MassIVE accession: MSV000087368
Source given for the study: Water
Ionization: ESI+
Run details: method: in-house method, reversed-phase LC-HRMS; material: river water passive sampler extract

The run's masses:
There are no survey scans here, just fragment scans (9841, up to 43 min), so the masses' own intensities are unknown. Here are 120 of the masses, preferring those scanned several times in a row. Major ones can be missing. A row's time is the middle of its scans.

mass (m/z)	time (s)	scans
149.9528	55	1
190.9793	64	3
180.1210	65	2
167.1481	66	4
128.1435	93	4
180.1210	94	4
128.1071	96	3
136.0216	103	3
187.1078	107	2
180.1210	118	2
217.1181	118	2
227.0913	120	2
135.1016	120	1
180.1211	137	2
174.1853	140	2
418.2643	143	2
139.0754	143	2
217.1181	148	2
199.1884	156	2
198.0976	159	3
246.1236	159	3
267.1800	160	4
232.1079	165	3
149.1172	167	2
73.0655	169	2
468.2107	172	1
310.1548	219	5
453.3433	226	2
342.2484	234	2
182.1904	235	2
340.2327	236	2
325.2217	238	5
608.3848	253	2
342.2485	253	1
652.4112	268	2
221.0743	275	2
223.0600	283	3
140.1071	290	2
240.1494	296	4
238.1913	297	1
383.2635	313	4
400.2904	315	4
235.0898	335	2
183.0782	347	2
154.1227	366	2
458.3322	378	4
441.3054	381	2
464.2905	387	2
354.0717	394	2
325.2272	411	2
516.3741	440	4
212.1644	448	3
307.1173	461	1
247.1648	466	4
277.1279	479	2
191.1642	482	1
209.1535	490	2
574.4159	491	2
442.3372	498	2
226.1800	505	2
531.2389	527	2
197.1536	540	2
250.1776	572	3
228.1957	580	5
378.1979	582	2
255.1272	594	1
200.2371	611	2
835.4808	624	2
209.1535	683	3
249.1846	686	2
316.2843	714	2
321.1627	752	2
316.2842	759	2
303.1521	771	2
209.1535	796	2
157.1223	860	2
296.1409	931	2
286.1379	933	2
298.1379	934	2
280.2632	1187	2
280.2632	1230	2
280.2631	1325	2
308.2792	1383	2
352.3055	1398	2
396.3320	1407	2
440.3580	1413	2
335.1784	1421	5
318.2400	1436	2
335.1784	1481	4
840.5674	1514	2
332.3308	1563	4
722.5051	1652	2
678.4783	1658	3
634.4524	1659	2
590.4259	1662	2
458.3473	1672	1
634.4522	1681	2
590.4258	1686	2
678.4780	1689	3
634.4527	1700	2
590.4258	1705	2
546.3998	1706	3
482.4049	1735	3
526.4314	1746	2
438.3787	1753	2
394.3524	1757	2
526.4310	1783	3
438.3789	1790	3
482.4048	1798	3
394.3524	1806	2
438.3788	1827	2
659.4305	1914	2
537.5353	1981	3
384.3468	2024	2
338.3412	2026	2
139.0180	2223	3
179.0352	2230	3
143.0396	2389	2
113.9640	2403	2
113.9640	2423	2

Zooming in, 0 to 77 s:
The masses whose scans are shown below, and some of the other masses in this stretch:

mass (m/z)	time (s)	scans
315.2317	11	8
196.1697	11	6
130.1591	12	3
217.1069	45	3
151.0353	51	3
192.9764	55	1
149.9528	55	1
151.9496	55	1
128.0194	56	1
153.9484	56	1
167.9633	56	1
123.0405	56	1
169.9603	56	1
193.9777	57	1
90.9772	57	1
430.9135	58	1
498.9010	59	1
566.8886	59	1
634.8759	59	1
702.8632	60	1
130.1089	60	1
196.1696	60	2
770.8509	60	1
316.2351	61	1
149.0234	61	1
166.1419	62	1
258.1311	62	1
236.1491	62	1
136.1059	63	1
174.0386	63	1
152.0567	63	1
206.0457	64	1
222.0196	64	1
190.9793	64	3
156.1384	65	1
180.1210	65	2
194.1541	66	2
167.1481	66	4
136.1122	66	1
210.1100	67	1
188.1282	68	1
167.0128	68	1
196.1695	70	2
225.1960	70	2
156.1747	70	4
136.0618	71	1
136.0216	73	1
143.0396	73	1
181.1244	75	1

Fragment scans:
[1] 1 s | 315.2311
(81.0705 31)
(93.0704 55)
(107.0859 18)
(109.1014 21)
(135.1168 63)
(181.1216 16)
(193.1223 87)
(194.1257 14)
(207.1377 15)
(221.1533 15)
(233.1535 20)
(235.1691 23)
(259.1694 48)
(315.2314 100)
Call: C21H31O2+; most likely C21H30O2 as [M+H]+. No structure assigned.
Structure candidates for C21H30O2 [M+H]+, most likely first:
  delta9-Tetrahydrocannabinol, CCCCCc1cc(O)c2c(c1)OC(C)(C)C1CCC(C)=CC21: 0.21
  Cannabidiol, C=C(C)C1CCC(C)=CC1c1c(O)cc(CCCCC)cc1O: 0.19
  Isotetrahydrocannabinol, C=C(C)C1CCC2(C)CC1c1c(O)cc(CCCCC)cc1O2: 0.04
  C=C(C)C1CCC=C(C)C1c1c(O)cc(CCCCC)cc1O: 0.04
  CC=CC1CCC(C)=CC1c1c(O)cc(CCCCC)cc1O: 0.04
  something else: 0.48
Peaks:
  315.2314 C21H31O2+ precursor
  259.1694 C17H23O2+ loss of C4H8
  235.1691 C15H23O2+ loss of C6H8
  233.1535 C15H21O2+ loss of C6H10
  221.1533 C14H21O2+ loss of C7H10
  207.1377 C13H19O2+ loss of C8H12
  193.1223 C12H17O2+ loss of C9H14
  181.1216 C11H17O2+ loss of C10H14
  135.1168 C10H15+ loss of C11H16O2
  109.1014 C8H13+
  107.0859 C8H11+
  93.0704 C7H9+
  81.0705 C6H9+

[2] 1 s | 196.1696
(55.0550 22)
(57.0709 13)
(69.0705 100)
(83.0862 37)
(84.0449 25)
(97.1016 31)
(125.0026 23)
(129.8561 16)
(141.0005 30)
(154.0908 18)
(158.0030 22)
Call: The ion is C12H22NO+.
Peaks:
  97.1016 C7H13+ loss of C5H9NO
  84.0449 C4H6NO+ loss of C8H16
  83.0862 C6H11+ loss of C6H11NO
  69.0705 C5H9+ loss of C7H13NO
  57.0709 C4H9+ loss of C8H13NO
  55.0550 C4H7+ loss of C8H15NO

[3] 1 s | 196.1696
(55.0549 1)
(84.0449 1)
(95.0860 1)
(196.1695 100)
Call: C12H22NO+; most likely C12H21NO as [M+H]+. No structure assigned.
Structure candidates for C12H21NO [M+H]+, most likely first:
  1,2,7-trimethyl-2,3,4a,5,6,7,8,8a-octahydroquinolin-4-one, CC1CCC2C(=O)CC(C)N(C)C2C1: 0.15
  something else: 0.85
Peaks:
  196.1695 C12H22NO+ precursor
  95.0860 C7H11+ loss of C5H11NO
  84.0449 C4H6NO+ loss of C8H16
  55.0549 C4H7+ loss of C8H15NO

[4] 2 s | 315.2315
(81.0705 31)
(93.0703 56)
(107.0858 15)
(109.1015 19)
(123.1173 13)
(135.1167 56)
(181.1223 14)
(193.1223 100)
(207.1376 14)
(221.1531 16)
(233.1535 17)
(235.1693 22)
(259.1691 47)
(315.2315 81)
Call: C21H31O2+; most likely C21H30O2 as [M+H]+. No structure assigned.
Structure candidates for C21H30O2 [M+H]+, most likely first:
  delta9-Tetrahydrocannabinol, CCCCCc1cc(O)c2c(c1)OC(C)(C)C1CCC(C)=CC21: 0.21
  Cannabidiol, C=C(C)C1CCC(C)=CC1c1c(O)cc(CCCCC)cc1O: 0.19
  Isotetrahydrocannabinol, C=C(C)C1CCC2(C)CC1c1c(O)cc(CCCCC)cc1O2: 0.04
  C=C(C)C1CCC=C(C)C1c1c(O)cc(CCCCC)cc1O: 0.04
  CC=CC1CCC(C)=CC1c1c(O)cc(CCCCC)cc1O: 0.04
  something else: 0.48
Peaks:
  315.2315 C21H31O2+ precursor
  259.1691 C17H23O2+ loss of C4H8
  235.1693 C15H23O2+ loss of C6H8
  233.1535 C15H21O2+ loss of C6H10
  221.1531 C14H21O2+ loss of C7H10
  207.1376 C13H19O2+ loss of C8H12
  193.1223 C12H17O2+ loss of C9H14
  181.1223 C11H17O2+ loss of C10H14
  135.1167 C10H15+ loss of C11H16O2
  123.1173 C9H15+ loss of C12H16O2
  109.1015 C8H13+
  107.0858 C8H11+
  93.0703 C7H9+
  81.0705 C6H9+

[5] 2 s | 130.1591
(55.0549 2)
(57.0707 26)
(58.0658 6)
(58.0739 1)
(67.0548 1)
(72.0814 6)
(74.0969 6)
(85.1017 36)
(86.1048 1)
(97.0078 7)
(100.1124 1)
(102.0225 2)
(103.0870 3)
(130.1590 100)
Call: The ion is C8H20N+. Likely class: Organonitrogen compounds.
Peaks:
  130.1590 C8H20N+ precursor
  85.1017 C6H13+ loss of C2H7N
  74.0969 C4H12N+ loss of C4H8
  72.0814 C4H10N+ loss of C4H10
  58.0658 C3H8N+ loss of C5H12
  57.0707 C4H9+ loss of C4H11N
  55.0549 C4H7+

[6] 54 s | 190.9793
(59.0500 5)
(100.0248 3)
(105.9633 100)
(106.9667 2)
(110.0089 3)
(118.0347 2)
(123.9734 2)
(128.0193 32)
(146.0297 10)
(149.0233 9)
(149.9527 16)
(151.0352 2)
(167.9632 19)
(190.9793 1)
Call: Reads as inorganic or metal-containing ion.

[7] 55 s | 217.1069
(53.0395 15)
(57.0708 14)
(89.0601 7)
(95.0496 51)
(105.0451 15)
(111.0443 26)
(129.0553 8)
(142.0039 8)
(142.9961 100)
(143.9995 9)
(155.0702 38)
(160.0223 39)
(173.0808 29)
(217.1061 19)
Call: Tentative composition C10H17O5+.
Peaks:
  217.1061 C10H17O5+ precursor
  173.0808 C8H13O4+ loss of C2H4O
  155.0702 C8H11O3+ loss of C2H6O2
  129.0553 C6H9O3+ loss of C4H8O2
  111.0443 C6H7O2+ loss of C4H10O3
  95.0496 C6H7O+ loss of C4H10O4
  89.0601 C4H9O2+ loss of C6H8O3
  57.0708 C4H9+ loss of C6H8O5
  53.0395 C4H5+ loss of C6H12O5

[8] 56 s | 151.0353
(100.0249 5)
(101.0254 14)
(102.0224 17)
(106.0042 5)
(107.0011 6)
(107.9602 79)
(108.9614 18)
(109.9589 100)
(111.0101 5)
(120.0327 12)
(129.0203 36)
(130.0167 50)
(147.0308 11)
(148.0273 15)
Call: Likely magnesium adduct ion: MgC5H7N2O2+. A better scan would help confirm this.

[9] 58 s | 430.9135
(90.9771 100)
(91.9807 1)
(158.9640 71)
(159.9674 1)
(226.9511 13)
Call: Reads as salt cluster ion.

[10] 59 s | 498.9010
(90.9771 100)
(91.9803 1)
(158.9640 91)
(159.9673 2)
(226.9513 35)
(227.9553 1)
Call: Reads as salt cluster ion.

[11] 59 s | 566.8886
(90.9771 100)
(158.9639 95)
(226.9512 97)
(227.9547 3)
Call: Reads as salt cluster ion.

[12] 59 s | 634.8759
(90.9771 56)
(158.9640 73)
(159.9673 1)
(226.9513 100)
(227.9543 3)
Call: Reads as salt cluster ion.

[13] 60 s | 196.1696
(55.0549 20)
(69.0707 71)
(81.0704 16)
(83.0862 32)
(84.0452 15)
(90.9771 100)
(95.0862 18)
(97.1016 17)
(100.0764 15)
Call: The ion is C12H22NO+.
Peaks:
  100.0764 C5H10NO+ loss of C7H12
  97.1016 C7H13+ loss of C5H9NO
  95.0862 C7H11+ loss of C5H11NO
  84.0452 C4H6NO+ loss of C8H16
  83.0862 C6H11+ loss of C6H11NO
  81.0704 C6H9+ loss of C6H13NO
  69.0707 C5H9+ loss of C7H13NO
  55.0549 C4H7+ loss of C8H15NO

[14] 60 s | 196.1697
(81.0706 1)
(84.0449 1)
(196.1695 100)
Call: The ion is C12H22NO+.
Structure candidates for C12H21NO [M+H]+, most likely first:
  N-prop-2-ynylnonanamide, C#CCNC(=O)CCCCCCCC: 0.07
  CCCCCC=CCC1CCC(=O)N1 (in silico): 0.03
  something else: 0.90
Peaks:
  196.1695 C12H22NO+ precursor
  84.0449 C4H6NO+ loss of C8H16
  81.0706 C6H9+ loss of C6H13NO

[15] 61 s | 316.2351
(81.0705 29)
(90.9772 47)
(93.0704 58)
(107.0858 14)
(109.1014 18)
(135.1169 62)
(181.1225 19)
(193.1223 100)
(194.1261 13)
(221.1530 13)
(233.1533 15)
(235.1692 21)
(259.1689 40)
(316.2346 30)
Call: C21H31O2+; most likely C21H30O2 as [M+H]+. No structure assigned. What was isolated is the M+1 isotope of that ion.

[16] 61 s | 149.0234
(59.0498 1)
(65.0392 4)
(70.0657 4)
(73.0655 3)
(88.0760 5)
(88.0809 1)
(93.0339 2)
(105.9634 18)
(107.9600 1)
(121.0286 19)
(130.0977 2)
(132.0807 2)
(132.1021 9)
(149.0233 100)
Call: Neutral losses: CO to 121.0286. Small ions: 93.0339 C6H5O+.

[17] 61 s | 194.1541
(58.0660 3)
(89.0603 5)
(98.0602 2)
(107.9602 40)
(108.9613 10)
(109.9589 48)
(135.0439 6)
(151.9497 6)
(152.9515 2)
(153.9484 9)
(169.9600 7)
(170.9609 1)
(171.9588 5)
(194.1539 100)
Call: Tentative composition C12H20NO+. The call may need more than this one scan.

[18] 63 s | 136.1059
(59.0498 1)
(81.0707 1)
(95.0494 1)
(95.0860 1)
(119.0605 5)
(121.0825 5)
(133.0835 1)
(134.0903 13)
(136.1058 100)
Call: No annotation.

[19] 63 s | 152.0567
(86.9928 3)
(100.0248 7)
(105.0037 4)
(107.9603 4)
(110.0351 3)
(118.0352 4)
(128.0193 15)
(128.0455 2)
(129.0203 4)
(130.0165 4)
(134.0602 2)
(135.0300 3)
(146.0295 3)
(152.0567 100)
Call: The ion is C5H6N5O+.

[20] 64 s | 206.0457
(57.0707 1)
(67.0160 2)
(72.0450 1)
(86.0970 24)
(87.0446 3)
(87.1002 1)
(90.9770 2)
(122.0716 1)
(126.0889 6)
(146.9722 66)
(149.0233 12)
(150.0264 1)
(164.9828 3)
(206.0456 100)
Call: Likely choline sulfate, C[N+](C)(C)CCOS(=O)(=O)[O-] (C5H13NO4S, [M+Na]+).
Structure candidates for C5H13NO4S [M+Na]+, most likely first:
  choline sulfate, C[N+](C)(C)CCOS(=O)(=O)[O-]: 0.79
  something else: 0.21
Peaks:
  206.0456 C5H13NNaO4S+ precursor
  146.9722 C2H4NaO4S+ loss of C3H9N
  126.0889 C5H13NNaO+ (piece *OCC[N+](C)(C)C)
  87.0446 C4H7O2+
  86.0970 C5H12N+ loss of HNaO4S

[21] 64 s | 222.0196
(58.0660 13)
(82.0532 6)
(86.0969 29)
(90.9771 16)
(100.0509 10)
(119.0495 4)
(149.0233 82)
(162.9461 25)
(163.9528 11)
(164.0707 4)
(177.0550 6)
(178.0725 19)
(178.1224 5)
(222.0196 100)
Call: Elutes with scan 20, and the two masses fit one molecule, C5H13NO4S, as [M+Na]+ there and [M+K]+ here. The ion is then C5H13KNO4S+.

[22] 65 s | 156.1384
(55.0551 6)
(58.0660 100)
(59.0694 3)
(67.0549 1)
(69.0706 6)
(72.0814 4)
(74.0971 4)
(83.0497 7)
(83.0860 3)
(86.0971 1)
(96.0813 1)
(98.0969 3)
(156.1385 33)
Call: Likely Triacetonamine, CC1(C)CC(=O)CC(C)(C)N1 (C9H17NO, [M+H]+). Likely class: Piperidines.
Structure candidates for C9H17NO [M+H]+, most likely first:
  Triacetonamine, CC1(C)CC(=O)CC(C)(C)N1: 0.84
  something else: 0.16
Peaks:
  156.1385 C9H18NO+ precursor
  83.0497 C5H7O+ loss of C4H11N
  69.0706 C5H9+ loss of C4H9NO
  58.0660 C3H8N+ loss of C6H10O
  55.0551 C4H7+ loss of C5H11NO

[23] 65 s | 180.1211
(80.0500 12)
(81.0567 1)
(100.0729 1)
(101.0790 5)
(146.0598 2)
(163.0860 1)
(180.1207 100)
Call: No annotation.

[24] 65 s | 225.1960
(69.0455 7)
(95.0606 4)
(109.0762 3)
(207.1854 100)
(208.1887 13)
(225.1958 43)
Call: C13H25N2O+; most likely C13H24N2O as [M+H]+. No structure assigned.
Structure candidates for C13H24N2O [M+H]+, most likely first:
  1-(1H-imidazol-2-yl)decan-1-ol, CCCCCCCCCC(O)c1ncc[nH]1: 0.36
  1-(1H-imidazol-2-yl)decan-2-ol, CCCCCCCCC(O)Cc1ncc[nH]1: 0.12
  CCCCCCCCCC(O)c1cnc[nH]1 (in silico): 0.04
  something else: 0.48
Peaks:
  225.1958 C13H25N2O+ precursor
  207.1854 C13H23N2+ loss of H2O
  95.0606 C5H7N2+ loss of C8H18O
  69.0455 C3H5N2+ loss of C10H20O

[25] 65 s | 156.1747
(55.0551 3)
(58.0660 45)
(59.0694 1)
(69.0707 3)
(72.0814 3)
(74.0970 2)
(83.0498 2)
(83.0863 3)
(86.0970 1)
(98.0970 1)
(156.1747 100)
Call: The ion is C10H22N+. A better scan would help confirm this.
Peaks:
  156.1747 C10H22N+ precursor
  83.0863 C6H11+ loss of C4H11N
  74.0970 C4H12N+ loss of C6H10
  72.0814 C4H10N+ loss of C6H12
  69.0707 C5H9+ loss of C5H13N
  58.0660 C3H8N+ loss of C7H14
  55.0551 C4H7+ loss of C6H15N

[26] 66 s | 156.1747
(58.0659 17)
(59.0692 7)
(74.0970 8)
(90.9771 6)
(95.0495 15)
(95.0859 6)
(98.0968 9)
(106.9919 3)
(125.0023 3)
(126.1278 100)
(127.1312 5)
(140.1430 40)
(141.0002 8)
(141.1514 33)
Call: The ion is C10H22N+.
Peaks:
  140.1430 C9H18N+ loss of CH4
  126.1278 C8H16N+ loss of C2H6
  98.0968 C6H12N+ loss of C4H10
  74.0970 C4H12N+ loss of C6H10
  58.0659 C3H8N+ loss of C7H14

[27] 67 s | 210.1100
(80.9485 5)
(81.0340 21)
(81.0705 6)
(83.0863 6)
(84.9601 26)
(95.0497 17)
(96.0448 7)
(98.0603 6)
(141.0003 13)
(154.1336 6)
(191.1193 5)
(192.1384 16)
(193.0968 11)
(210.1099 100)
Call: The ion is C9H17NNaO3+. Another ion of the same compound would help confirm this.

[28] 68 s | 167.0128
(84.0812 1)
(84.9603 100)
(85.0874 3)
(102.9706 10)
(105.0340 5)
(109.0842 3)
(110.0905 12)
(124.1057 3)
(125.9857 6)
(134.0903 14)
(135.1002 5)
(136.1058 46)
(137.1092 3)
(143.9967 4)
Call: Reads as inorganic or metal-containing ion. A better scan would help confirm this.

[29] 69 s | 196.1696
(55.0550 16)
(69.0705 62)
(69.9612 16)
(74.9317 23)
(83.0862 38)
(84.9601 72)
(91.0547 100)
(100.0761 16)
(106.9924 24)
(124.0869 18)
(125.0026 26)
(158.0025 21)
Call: The ion is C12H22NO+.
Structure candidates for C12H18O [M+NH4]+, most likely first:
  6-Phenyl-1-hexanol, OCCCCCCc1ccccc1: 0.18
  something else: 0.82
Peaks:
  100.0761 C5H10NO+ loss of C7H12
  91.0547 C7H7+
  83.0862 C6H11+ loss of C6H11NO
  69.0705 C5H9+ loss of C7H13NO
  55.0550 C4H7+ loss of C8H15NO

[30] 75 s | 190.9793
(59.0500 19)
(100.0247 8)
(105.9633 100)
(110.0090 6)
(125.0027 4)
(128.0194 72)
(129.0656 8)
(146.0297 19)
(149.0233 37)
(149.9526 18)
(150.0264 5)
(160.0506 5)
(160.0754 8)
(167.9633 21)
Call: Reads as inorganic or metal-containing ion. A better scan would help confirm this.

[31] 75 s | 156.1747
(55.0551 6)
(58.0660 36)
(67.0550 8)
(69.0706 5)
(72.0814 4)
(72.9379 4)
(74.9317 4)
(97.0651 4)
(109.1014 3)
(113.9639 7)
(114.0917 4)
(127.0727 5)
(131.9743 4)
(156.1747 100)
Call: The ion is C10H22N+. A better scan would help confirm this.
Peaks:
  156.1747 C10H22N+ precursor
  72.0814 C4H10N+ loss of C6H12
  69.0706 C5H9+ loss of C5H13N
  67.0550 C5H7+
  58.0660 C3H8N+ loss of C7H14
  55.0551 C4H7+ loss of C6H15N

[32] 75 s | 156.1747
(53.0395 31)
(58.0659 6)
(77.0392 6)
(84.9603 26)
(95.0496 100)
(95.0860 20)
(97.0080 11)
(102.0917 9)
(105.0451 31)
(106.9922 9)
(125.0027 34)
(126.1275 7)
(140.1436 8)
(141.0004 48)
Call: C10H22N+; most likely C10H18 as [M+NH4]+. No structure assigned. Some main peaks are unassigned, so the spectrum may be mixed.

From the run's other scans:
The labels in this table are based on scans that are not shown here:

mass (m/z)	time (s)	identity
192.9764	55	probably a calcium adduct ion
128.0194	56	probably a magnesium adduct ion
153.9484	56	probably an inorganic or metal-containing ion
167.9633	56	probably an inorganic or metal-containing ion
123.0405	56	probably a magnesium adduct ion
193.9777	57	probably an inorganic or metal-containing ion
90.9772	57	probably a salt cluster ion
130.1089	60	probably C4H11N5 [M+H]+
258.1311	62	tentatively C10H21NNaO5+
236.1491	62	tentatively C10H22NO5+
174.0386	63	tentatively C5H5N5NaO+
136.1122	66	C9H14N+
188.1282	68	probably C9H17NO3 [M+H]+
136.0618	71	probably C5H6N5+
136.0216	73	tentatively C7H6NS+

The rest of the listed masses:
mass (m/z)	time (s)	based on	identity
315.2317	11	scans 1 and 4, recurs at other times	probably C21H30O2 [M+H]+ (perhaps background, or a peak's tail)
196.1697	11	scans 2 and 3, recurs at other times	probably C12H21NO [M+H]+ (perhaps background, or a peak's tail)
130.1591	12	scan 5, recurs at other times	C8H20N+ (perhaps background, or a peak's tail)
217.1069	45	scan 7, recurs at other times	tentatively C10H17O5+ (perhaps background, or a peak's tail)
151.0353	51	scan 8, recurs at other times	probably a magnesium adduct ion (perhaps background, or a peak's tail)
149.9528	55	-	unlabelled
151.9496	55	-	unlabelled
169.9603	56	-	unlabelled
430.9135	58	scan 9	probably a salt cluster ion
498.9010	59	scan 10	probably a salt cluster ion
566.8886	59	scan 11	probably a salt cluster ion
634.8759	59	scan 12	probably a salt cluster ion
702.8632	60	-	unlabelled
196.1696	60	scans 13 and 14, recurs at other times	C12H22NO+ (perhaps background, or a peak's tail)
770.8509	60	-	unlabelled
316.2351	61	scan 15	perhaps an isotope peak of C21H31O2+
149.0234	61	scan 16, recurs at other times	unlabelled (perhaps background, or a peak's tail)
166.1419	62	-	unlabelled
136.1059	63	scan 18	unlabelled
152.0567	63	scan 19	probably C5H6N5O+
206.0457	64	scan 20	likely choline sulfate, C5H13NO4S [M+Na]+
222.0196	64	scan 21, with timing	probably [M+K]+ of the molecule that gives 206.0457 (likely choline sulfate)
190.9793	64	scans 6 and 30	probably an inorganic or metal-containing ion
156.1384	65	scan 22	likely Triacetonamine, C9H17NO [M+H]+, usually a lab contaminant
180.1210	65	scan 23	unlabelled
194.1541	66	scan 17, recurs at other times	tentatively C12H20NO+ (perhaps background, or a peak's tail)
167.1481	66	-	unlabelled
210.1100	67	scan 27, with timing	probably [M+Na]+ of the molecule that gives 188.1282 (C9H17NO3)
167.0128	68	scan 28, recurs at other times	probably an inorganic or metal-containing ion (perhaps background, or a peak's tail)
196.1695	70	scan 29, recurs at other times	C12H22NO+ (perhaps background, or a peak's tail)
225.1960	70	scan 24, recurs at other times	probably C13H24N2O [M+H]+ (perhaps background, or a peak's tail)
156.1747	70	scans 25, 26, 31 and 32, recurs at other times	probably C10H18 [M+NH4]+ (the spectrum may be mixed) (perhaps background, or a peak's tail)
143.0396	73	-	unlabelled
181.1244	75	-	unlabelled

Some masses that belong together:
- At 64 s, 2 masses probably come from one molecule, likely choline sulfate (C5H13NO4S): 206.0457 [M+Na]+ and 222.0196 [M+K]+.
- At 68 s, 2 masses probably come from one molecule, C9H17NO3: 188.1282 [M+H]+ and 210.1100 [M+Na]+.